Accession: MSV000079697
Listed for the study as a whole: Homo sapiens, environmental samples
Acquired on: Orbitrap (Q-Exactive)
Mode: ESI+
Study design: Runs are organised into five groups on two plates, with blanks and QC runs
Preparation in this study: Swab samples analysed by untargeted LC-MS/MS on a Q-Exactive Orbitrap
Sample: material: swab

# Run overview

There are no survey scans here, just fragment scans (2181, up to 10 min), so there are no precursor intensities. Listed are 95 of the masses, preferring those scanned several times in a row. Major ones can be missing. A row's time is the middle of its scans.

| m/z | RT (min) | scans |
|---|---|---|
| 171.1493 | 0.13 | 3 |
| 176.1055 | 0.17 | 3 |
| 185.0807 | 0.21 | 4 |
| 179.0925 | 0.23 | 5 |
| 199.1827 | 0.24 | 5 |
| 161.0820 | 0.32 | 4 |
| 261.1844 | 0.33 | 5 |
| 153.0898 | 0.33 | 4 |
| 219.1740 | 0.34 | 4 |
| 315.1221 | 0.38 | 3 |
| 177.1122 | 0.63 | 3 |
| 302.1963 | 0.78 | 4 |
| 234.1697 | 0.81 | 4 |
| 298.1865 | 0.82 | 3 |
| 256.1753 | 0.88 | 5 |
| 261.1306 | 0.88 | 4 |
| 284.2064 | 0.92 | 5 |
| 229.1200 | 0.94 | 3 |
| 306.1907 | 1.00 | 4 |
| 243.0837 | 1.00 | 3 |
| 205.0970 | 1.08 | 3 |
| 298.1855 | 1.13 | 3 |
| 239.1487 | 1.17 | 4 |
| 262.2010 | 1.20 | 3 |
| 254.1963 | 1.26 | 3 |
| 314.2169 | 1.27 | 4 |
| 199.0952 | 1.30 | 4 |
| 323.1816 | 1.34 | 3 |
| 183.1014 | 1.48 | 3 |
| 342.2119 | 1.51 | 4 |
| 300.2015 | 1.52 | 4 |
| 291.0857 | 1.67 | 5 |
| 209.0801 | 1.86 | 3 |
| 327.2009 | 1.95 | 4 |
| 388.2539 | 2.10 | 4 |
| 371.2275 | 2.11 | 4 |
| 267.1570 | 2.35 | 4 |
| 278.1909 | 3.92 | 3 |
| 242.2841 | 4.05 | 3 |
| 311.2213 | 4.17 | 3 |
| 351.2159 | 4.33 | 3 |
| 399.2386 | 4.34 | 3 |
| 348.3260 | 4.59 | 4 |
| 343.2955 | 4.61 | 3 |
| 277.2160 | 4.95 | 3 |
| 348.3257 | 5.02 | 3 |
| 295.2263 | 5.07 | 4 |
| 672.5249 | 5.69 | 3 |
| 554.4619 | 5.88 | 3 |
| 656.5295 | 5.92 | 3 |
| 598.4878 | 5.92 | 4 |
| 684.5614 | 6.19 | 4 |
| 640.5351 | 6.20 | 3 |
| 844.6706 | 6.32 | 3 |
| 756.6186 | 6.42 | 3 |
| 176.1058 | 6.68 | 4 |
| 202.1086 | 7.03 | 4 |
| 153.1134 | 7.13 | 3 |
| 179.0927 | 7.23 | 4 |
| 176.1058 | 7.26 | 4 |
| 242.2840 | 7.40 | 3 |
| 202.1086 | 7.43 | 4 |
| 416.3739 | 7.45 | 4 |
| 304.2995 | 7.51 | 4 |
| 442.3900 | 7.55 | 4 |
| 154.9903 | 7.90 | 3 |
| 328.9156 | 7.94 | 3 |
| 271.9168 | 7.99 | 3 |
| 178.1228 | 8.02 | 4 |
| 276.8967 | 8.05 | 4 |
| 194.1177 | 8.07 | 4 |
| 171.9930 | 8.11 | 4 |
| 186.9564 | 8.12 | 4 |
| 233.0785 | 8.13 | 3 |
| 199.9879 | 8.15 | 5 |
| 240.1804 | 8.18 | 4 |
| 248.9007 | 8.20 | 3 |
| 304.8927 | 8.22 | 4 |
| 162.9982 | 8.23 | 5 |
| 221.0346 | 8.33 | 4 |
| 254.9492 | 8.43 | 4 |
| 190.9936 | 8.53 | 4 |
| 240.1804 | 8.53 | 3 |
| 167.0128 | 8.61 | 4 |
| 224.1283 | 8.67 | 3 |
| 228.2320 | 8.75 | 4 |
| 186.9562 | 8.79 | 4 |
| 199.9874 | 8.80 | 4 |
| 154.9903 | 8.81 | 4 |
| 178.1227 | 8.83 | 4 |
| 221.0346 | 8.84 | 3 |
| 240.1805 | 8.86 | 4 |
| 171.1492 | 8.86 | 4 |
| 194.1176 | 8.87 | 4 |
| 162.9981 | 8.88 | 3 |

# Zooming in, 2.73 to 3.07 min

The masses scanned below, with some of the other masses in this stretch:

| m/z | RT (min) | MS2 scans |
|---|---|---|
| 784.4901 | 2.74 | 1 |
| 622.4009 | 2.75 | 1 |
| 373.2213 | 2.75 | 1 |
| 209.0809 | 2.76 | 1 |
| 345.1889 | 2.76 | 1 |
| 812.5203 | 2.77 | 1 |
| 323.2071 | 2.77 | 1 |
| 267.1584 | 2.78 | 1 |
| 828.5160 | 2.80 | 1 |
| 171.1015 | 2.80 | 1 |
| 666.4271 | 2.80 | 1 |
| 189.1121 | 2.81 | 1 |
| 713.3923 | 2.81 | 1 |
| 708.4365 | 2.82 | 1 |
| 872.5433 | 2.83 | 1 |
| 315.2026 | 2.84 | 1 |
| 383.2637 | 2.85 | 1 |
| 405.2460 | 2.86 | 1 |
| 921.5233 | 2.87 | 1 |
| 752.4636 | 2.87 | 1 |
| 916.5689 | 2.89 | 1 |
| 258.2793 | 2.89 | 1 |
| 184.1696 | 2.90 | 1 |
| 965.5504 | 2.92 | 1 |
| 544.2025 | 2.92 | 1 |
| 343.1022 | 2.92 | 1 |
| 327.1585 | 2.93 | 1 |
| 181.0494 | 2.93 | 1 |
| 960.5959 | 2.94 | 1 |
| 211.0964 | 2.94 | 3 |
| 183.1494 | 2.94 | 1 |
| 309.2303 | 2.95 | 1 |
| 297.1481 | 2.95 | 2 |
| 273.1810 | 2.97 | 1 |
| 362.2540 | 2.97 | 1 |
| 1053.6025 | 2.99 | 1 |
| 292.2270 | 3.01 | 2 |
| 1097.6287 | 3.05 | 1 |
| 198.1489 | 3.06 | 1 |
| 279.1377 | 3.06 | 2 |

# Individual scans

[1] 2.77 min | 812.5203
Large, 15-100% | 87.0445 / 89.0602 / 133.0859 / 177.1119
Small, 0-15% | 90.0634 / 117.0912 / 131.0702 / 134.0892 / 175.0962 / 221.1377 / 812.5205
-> C36H78NO18+; most likely C36H74O18 as [M+NH4]+. No structure assigned. (p = 0.89). Class: Organooxygen compounds.
Annotated peaks: 812.5205: C36H78NO18+ (precursor); 177.1119: C8H17O4+; 131.0702: C6H11O3+; 89.0602: C4H9O2+; 87.0445: C4H7O2+

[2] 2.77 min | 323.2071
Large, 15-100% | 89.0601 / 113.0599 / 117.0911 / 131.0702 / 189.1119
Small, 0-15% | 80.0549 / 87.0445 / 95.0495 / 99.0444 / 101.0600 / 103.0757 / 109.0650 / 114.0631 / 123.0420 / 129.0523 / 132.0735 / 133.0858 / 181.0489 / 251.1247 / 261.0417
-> Ion formula probably C16H27N4O3+. The call may need more than this one scan. (p = 0.58).
Annotated peaks: 131.0702: C6H11O3+ (C10H16N4 lost); 117.0911: C6H13O2+; 113.0599: C6H9O2+; 103.0757: C5H11O2+; 101.0600: C5H9O2+; 99.0444: C5H7O2+

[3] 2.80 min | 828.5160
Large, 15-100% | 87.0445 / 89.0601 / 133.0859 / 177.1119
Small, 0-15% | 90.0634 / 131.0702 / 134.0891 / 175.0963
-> [M+NH4]+ of C36H74O19, probably OCCOCCOCCOCCOCCOCCOCCOCCOCCOCCOCCOCCOCCOCCOCCOCCOCCOCCO. (p = 0.70). Class: Organooxygen compounds.
Candidates for C36H74O19 [M+NH4]+, with the chance of each: OCCOCCOCCOCCOCCOCCOCCOCCOCCOCCOCCOCCOCCOCCOCCOCCOCCOCCO 0.70; none of these 0.30
Annotated peaks: 177.1119: C8H17O4+; 131.0702: C6H11O3+; 89.0601: C4H9O2+; 87.0445: C4H7O2+

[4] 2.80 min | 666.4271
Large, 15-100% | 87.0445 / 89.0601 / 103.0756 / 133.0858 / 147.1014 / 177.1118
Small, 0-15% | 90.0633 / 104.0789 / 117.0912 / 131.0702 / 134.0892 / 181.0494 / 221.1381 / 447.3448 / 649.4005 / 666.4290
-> [M+NH4]+ of C29H60O15, probably COCCOCCOCCOCCOCCOCCOCCOCCOCCOCCOCCOCCOCCOCCO. (p = 0.72). Class: Organooxygen compounds.
Candidates for C29H60O15 [M+NH4]+, with the chance of each: COCCOCCOCCOCCOCCOCCOCCOCCOCCOCCOCCOCCOCCOCCO 0.72; none of these 0.28
Annotated peaks: 666.4290: C29H64NO15+ (precursor); 649.4005: C29H61O15+ (NH3 lost); 181.0494: C9H9O4+; 177.1118: C8H17O4+; 147.1014: C7H15O3+; 131.0702: C6H11O3+; 117.0912: C6H13O2+; 103.0756: C5H11O2+; 89.0601: C4H9O2+; 87.0445: C4H7O2+

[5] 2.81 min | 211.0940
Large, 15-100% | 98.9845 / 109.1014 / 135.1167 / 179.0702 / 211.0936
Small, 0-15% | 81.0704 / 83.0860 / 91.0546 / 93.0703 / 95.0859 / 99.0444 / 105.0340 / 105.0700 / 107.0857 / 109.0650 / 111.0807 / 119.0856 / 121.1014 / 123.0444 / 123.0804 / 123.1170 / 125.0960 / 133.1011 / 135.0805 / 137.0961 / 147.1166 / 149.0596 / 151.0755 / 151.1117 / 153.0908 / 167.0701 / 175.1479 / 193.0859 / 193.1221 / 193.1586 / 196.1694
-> C9H16NaO4+; most likely C9H16O4 as [M+Na]+. No structure assigned. A better scan would help confirm this. (p = 0.78).
Candidates for C9H16O4 [M+Na]+, with the chance of each: Azelaic acid, O=C(O)CCCCCCCC(=O)O 0.09; 4,6-dihydroxy-3,5,7-trimethyloxepan-2-one, CC1OC(=O)C(C)C(O)C(C)C1O 0.03; none of these 0.88
Annotated peaks: 211.0936: C9H16NaO4+ (precursor); 153.0908: C9H13O2+; 151.0755: C9H11O2+; 137.0961: C9H13O+; 135.0805: C9H11O+; 125.0960: C8H13O+ (CH3NaO3 lost); 123.0804: C8H11O+; 123.0444: C7H7O2+; 119.0856: C9H11+; 111.0807: C7H11O+ (C2H5NaO3 lost); 109.1014: C8H13+ (CH3NaO4 lost); 109.0650: C7H9O+; 107.0857: C8H11+; 105.0700: C8H9+; 105.0340: C7H5O+; 99.0444: C5H7O2+ (C4H9NaO2 lost); 95.0859: C7H11+ (C2H5NaO4 lost); 93.0703: C7H9+; 91.0546: C7H7+; 83.0860: C6H11+ (C3H5NaO4 lost); 81.0704: C6H9+ (C3H7NaO4 lost)

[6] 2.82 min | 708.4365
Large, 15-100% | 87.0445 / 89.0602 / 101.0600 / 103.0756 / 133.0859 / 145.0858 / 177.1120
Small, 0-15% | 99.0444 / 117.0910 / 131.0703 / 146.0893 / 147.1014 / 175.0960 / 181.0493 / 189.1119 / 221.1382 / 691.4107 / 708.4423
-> C31H66NO16+; most likely C31H62O16 as [M+NH4]+. No structure assigned. (p = 0.93).
Candidates for C31H62O16 [M+NH4]+, with the chance of each: OCCOCCOCCOCCOCCOCCOCCOCCOCCOCCOCCOCCOCCOCCOCC1CO1 0.11; CCOC(=O)CCOCCOCCOCCOCCOCCOCCOCCOCCOCCOCCOCCOCCOCCO (in silico) 0.07; none of these 0.82
Annotated peaks: 708.4423: C31H66NO16+ (precursor); 189.1119: C9H17O4+; 181.0493: C9H9O4+; 177.1120: C8H17O4+; 147.1014: C7H15O3+; 145.0858: C7H13O3+; 131.0703: C6H11O3+; 117.0910: C6H13O2+; 103.0756: C5H11O2+; 101.0600: C5H9O2+; 99.0444: C5H7O2+; 89.0602: C4H9O2+; 87.0445: C4H7O2+

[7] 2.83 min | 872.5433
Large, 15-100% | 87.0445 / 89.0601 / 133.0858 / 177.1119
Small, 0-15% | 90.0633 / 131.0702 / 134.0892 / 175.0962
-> [M+NH4]+ of C38H78O20, probably OCCOCCOCCOCCOCCOCCOCCOCCOCCOCCOCCOCCOCCOCCOCCOCCOCCOCCOCCO. (p = 0.73). Class: Organooxygen compounds.
Candidates for C38H78O20 [M+NH4]+, with the chance of each: OCCOCCOCCOCCOCCOCCOCCOCCOCCOCCOCCOCCOCCOCCOCCOCCOCCOCCOCCO 0.73; none of these 0.27
Annotated peaks: 177.1119: C8H17O4+; 131.0702: C6H11O3+; 89.0601: C4H9O2+; 87.0445: C4H7O2+

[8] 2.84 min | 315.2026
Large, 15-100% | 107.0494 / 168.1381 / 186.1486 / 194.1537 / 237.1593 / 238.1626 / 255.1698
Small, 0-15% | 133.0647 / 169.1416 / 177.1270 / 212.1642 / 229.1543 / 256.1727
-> Small ions: 107.0494 C7H7O+. Formula candidates: C14H27N4O4+ 0.29. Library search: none.

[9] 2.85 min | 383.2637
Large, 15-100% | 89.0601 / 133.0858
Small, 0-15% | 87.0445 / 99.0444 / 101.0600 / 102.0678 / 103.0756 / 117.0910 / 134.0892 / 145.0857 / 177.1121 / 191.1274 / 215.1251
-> C18H39O8+; most likely C18H38O8 as [M+H]+. No structure assigned. (p = 0.95). Class: Organooxygen compounds.
Annotated peaks: 191.1274: C9H19O4+ (C9H20O4 lost); 177.1121: C8H17O4+; 145.0857: C7H13O3+; 103.0756: C5H11O2+; 101.0600: C5H9O2+; 99.0444: C5H7O2+; 89.0601: C4H9O2+; 87.0445: C4H7O2+

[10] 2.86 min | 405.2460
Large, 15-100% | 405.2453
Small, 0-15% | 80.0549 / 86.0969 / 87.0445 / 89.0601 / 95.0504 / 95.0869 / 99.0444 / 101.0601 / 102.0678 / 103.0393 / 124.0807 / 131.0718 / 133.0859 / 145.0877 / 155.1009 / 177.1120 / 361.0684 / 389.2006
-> Elutes with scan 9, and together they fit one molecule, C18H38O8, as [M+H]+ there and [M+Na]+ here. From this scan alone: Small ions: 103.0393 C4H7O3+, 101.0601 C5H9O2+, 99.0444 C5H7O2+, 89.0601 C4H9O2+, 87.0445 C4H7O2+, 86.0969 C5H12N+. Commonly read as 89.0601 (polyethylene glycol unit), though other structures fit. No confident formula. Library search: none.

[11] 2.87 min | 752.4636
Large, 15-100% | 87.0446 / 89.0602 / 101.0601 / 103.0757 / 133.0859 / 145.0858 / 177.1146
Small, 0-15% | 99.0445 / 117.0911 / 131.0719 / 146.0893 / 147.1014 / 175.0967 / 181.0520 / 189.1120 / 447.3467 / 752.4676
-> C33H70NO17+; most likely C33H66O17 as [M+NH4]+. No structure assigned. (p = 0.98).
Candidates for C33H66O17 [M+NH4]+, with the chance of each: OCCOCCOCCOCCOCCOCCOCCOCCOCCOCCOCCOCCOCCOCCOCCOCC1CO1 0.09; CCOC(=O)CCOCCOCCOCCOCCOCCOCCOCCOCCOCCOCCOCCOCCOCCOCCO (in silico) 0.05; none of these 0.86
Annotated peaks: 752.4676: C33H70NO17+ (precursor); 189.1120: C9H17O4+; 177.1146: C11H15NO+•; 147.1014: C7H15O3+; 145.0858: C7H13O3+; 117.0911: C6H13O2+; 103.0757: C5H11O2+; 101.0601: C5H9O2+; 99.0445: C5H7O2+; 89.0602: C4H9O2+; 87.0446: C4H7O2+

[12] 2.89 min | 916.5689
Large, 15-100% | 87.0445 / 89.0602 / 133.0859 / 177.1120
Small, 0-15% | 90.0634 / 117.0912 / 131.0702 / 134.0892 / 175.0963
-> [M+NH4]+ of C40H82O21, probably OCCOCCOCCOCCOCCOCCOCCOCCOCCOCCOCCOCCOCCOCCOCCOCCOCCOCCOCCOCCO. (p = 0.77). Class: Organooxygen compounds.
Candidates for C40H82O21 [M+NH4]+, with the chance of each: OCCOCCOCCOCCOCCOCCOCCOCCOCCOCCOCCOCCOCCOCCOCCOCCOCCOCCOCCOCCO 0.77; none of these 0.23
Annotated peaks: 177.1120: C8H17O4+; 175.0963: C8H15O4+; 131.0702: C6H11O3+; 89.0602: C4H9O2+; 87.0445: C4H7O2+

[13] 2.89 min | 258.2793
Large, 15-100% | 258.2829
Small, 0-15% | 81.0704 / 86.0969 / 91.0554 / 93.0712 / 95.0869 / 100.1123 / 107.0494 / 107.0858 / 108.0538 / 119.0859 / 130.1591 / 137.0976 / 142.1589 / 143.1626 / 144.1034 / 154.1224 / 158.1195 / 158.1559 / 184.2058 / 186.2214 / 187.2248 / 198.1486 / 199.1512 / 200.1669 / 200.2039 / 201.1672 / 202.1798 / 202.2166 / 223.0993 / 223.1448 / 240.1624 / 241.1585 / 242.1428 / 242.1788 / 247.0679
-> Losses from the precursor: C4H8 to 202.2166. Small ions: 142.1589 C9H20N+, 130.1591 C8H20N+, 100.1123 C6H14N+, 86.0969 C5H12N+. Formula candidates: C16H36NO+ 0.45. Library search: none.

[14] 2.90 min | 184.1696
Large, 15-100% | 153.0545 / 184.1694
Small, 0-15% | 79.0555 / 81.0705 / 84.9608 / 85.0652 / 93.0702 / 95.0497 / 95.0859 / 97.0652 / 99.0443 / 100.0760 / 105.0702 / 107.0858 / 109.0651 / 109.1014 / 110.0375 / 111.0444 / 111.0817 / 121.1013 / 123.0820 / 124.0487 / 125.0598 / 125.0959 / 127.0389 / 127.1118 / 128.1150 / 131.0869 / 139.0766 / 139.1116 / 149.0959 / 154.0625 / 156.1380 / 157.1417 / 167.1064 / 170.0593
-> Ion formula probably C11H22NO+.

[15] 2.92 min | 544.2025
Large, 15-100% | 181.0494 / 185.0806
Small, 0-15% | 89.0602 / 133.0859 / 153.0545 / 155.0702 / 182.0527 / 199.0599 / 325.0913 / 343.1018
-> [M+NH4]+ of C24H30O13; a weak lead is COc1cc(C(=O)OCC2OC(Oc3cc(OC)c(OC)c(OC)c3)C(O)C(O)C2O)cc(OC)c1O or something close to it. (p = 0.53). Class: Tannins.
Candidates for C24H30O13 [M+NH4]+, with the chance of each: COc1cc(C(=O)OCC2OC(Oc3cc(OC)c(OC)c(OC)c3)C(O)C(O)C2O)cc(OC)c1O 0.38; none of these 0.62
Annotated peaks: 343.1018: C15H19O9+; 325.0913: C15H17O8+; 199.0599: C9H11O5+; 185.0806: C9H13O4+; 181.0494: C9H9O4+; 155.0702: C8H11O3+; 153.0545: C8H9O3+; 89.0602: C4H9O2+

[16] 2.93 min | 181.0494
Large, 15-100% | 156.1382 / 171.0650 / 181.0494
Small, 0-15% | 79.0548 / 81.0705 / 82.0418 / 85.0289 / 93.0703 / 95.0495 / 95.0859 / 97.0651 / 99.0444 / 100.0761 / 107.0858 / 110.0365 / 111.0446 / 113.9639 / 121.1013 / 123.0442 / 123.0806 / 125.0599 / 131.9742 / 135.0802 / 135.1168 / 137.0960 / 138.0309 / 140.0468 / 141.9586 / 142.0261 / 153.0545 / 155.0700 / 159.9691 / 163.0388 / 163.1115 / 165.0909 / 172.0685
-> Ion formula C9H9O4+; adduct and structure open. May be an in-source fragment.

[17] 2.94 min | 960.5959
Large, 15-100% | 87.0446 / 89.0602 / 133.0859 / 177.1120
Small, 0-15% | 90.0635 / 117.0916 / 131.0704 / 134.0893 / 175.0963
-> [M+NH4]+ of C42H86O22, probably OCCOCCOCCOCCOCCOCCOCCOCCOCCOCCOCCOCCOCCOCCOCCOCCOCCOCCOCCOCCOCCO. (p = 0.77). Class: Organooxygen compounds.
Candidates for C42H86O22 [M+NH4]+, with the chance of each: OCCOCCOCCOCCOCCOCCOCCOCCOCCOCCOCCOCCOCCOCCOCCOCCOCCOCCOCCOCCOCCO 0.77; none of these 0.23
Annotated peaks: 177.1120: C8H17O4+; 175.0963: C8H15O4+; 131.0704: C6H11O3+; 89.0602: C4H9O2+; 87.0446: C4H7O2+

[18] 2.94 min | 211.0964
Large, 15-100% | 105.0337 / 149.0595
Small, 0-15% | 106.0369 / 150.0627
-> [M+H]+ of C11H14O4, probably 2-(2-Hydroxyethoxy)ethyl benzoate, O=C(OCCOCCO)c1ccccc1. (p = 0.76). Class: Benzene and substituted derivatives.
Candidates for C11H14O4 [M+H]+, with the chance of each: 2-(2-Hydroxyethoxy)ethyl benzoate, O=C(OCCOCCO)c1ccccc1 0.76; none of these 0.24
Annotated peaks: 149.0595: C9H9O2+ (C2H6O2 lost); 105.0337: C7H5O+ benzoyl

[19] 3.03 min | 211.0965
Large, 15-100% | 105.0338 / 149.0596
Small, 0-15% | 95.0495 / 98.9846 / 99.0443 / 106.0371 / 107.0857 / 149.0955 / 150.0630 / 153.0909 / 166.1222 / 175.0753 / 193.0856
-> Ion formula C11H15O4+; adduct and structure open. (p = 1.00). Class: Benzene and substituted derivatives.
Annotated peaks: 153.0909: C9H13O2+ (C2H2O2 lost); 149.0596: C9H9O2+ (C2H6O2 lost); 105.0338: C7H5O+ (C4H10O3 lost); 95.0495: C6H7O+ (C5H8O3 lost)

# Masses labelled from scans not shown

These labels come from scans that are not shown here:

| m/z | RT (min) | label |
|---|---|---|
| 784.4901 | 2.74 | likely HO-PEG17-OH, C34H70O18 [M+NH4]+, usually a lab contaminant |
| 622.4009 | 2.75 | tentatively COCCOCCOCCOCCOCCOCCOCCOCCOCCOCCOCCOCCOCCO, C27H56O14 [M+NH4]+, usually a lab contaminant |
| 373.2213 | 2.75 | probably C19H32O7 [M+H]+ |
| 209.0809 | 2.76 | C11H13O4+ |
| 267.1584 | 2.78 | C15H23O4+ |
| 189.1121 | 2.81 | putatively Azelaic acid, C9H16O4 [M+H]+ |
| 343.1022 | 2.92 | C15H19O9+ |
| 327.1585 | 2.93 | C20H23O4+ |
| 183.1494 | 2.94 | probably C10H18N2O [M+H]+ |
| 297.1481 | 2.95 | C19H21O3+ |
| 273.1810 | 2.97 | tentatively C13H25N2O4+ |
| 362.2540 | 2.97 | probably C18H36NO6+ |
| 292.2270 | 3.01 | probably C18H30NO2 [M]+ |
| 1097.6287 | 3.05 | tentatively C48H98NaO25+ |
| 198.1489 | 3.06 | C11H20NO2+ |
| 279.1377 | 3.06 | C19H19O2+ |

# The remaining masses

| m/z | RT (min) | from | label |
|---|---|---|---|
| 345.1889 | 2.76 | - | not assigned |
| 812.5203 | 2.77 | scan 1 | probably C36H74O18 [M+NH4]+, in a PEG-type series, so probably a contaminant |
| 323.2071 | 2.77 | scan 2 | tentatively C16H27N4O3+ |
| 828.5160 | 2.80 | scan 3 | likely OCCOCCOCCOCCOCCOCCOCCOCCOCCOCCOCCOCCOCCOCCOCCOCCOCCOCCO, C36H74O19 [M+NH4]+, usually a lab contaminant |
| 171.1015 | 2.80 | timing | probably [M+H-H2O]+ of the molecule that gives 189.1121 (putatively Azelaic acid) |
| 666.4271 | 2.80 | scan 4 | likely COCCOCCOCCOCCOCCOCCOCCOCCOCCOCCOCCOCCOCCOCCO, C29H60O15 [M+NH4]+, usually a lab contaminant |
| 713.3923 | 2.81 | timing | probably [M+Na]+ of the molecule that gives 708.4365 (C31H62O16) |
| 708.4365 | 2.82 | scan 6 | probably C31H62O16 [M+NH4]+ |
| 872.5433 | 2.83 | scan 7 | likely OCCOCCOCCOCCOCCOCCOCCOCCOCCOCCOCCOCCOCCOCCOCCOCCOCCOCCOCCO, C38H78O20 [M+NH4]+, usually a lab contaminant |
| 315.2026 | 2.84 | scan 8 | not assigned |
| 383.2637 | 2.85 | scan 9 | probably C18H38O8 [M+H]+ |
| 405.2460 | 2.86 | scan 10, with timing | probably [M+Na]+ of the molecule that gives 383.2637 (C18H38O8) |
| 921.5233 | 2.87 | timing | probably [M+Na]+ of the molecule that gives 916.5689 (C40H82O21), usually a lab contaminant |
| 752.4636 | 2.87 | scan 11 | probably C33H66O17 [M+NH4]+ |
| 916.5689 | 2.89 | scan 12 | likely OCCOCCOCCOCCOCCOCCOCCOCCOCCOCCOCCOCCOCCOCCOCCOCCOCCOCCOCCOCCO, C40H82O21 [M+NH4]+, usually a lab contaminant |
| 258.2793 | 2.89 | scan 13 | not assigned |
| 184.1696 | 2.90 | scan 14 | tentatively C11H22NO+ |
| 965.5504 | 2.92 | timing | probably [M+Na]+ of the molecule that gives 960.5959 (C42H86O22), usually a lab contaminant |
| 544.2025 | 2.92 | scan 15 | tentatively COc1cc(C(=O)OCC2OC(Oc3cc(OC)c(OC)c(OC)c3)C(O)C(O)C2O)cc(OC)c1O or an isomer, C24H30O13 [M+NH4]+ |
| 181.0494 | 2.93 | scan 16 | probably C9H9O4+ |
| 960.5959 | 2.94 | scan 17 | likely OCCOCCOCCOCCOCCOCCOCCOCCOCCOCCOCCOCCOCCOCCOCCOCCOCCOCCOCCOCCOCCO, C42H86O22 [M+NH4]+, usually a lab contaminant |
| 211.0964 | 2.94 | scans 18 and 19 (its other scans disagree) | likely 2-(2-Hydroxyethoxy)ethyl benzoate, C11H14O4 [M+H]+, usually a lab contaminant |
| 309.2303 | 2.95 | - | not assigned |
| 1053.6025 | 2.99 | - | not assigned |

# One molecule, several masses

- At 2.81 min, 2 masses probably come from one molecule, putatively Azelaic acid (C9H16O4): 189.1121 [M+H]+ and 171.1015 [M+H-H2O]+.
- At 2.82 min, 2 masses probably come from one molecule, C31H62O16: 708.4365 [M+NH4]+ and 713.3923 [M+Na]+.
- At 2.85 min, 2 masses probably come from one molecule, C18H38O8: 383.2637 [M+H]+ and 405.2460 [M+Na]+.
- At 2.89 min, 2 masses probably come from one molecule, likely OCCOCCOCCOCCOCCOCCOCCOCCOCCOCCOCCOCCOCCOCCOCCOCCOCCOCCOCCOCCO (C40H82O21), usually a lab contaminant: 916.5689 [M+NH4]+ and 921.5233 [M+Na]+.
- At 2.94 min, 2 masses probably come from one molecule, likely OCCOCCOCCOCCOCCOCCOCCOCCOCCOCCOCCOCCOCCOCCOCCOCCOCCOCCOCCOCCOCCO (C42H86O22), usually a lab contaminant: 960.5959 [M+NH4]+ and 965.5504 [M+Na]+.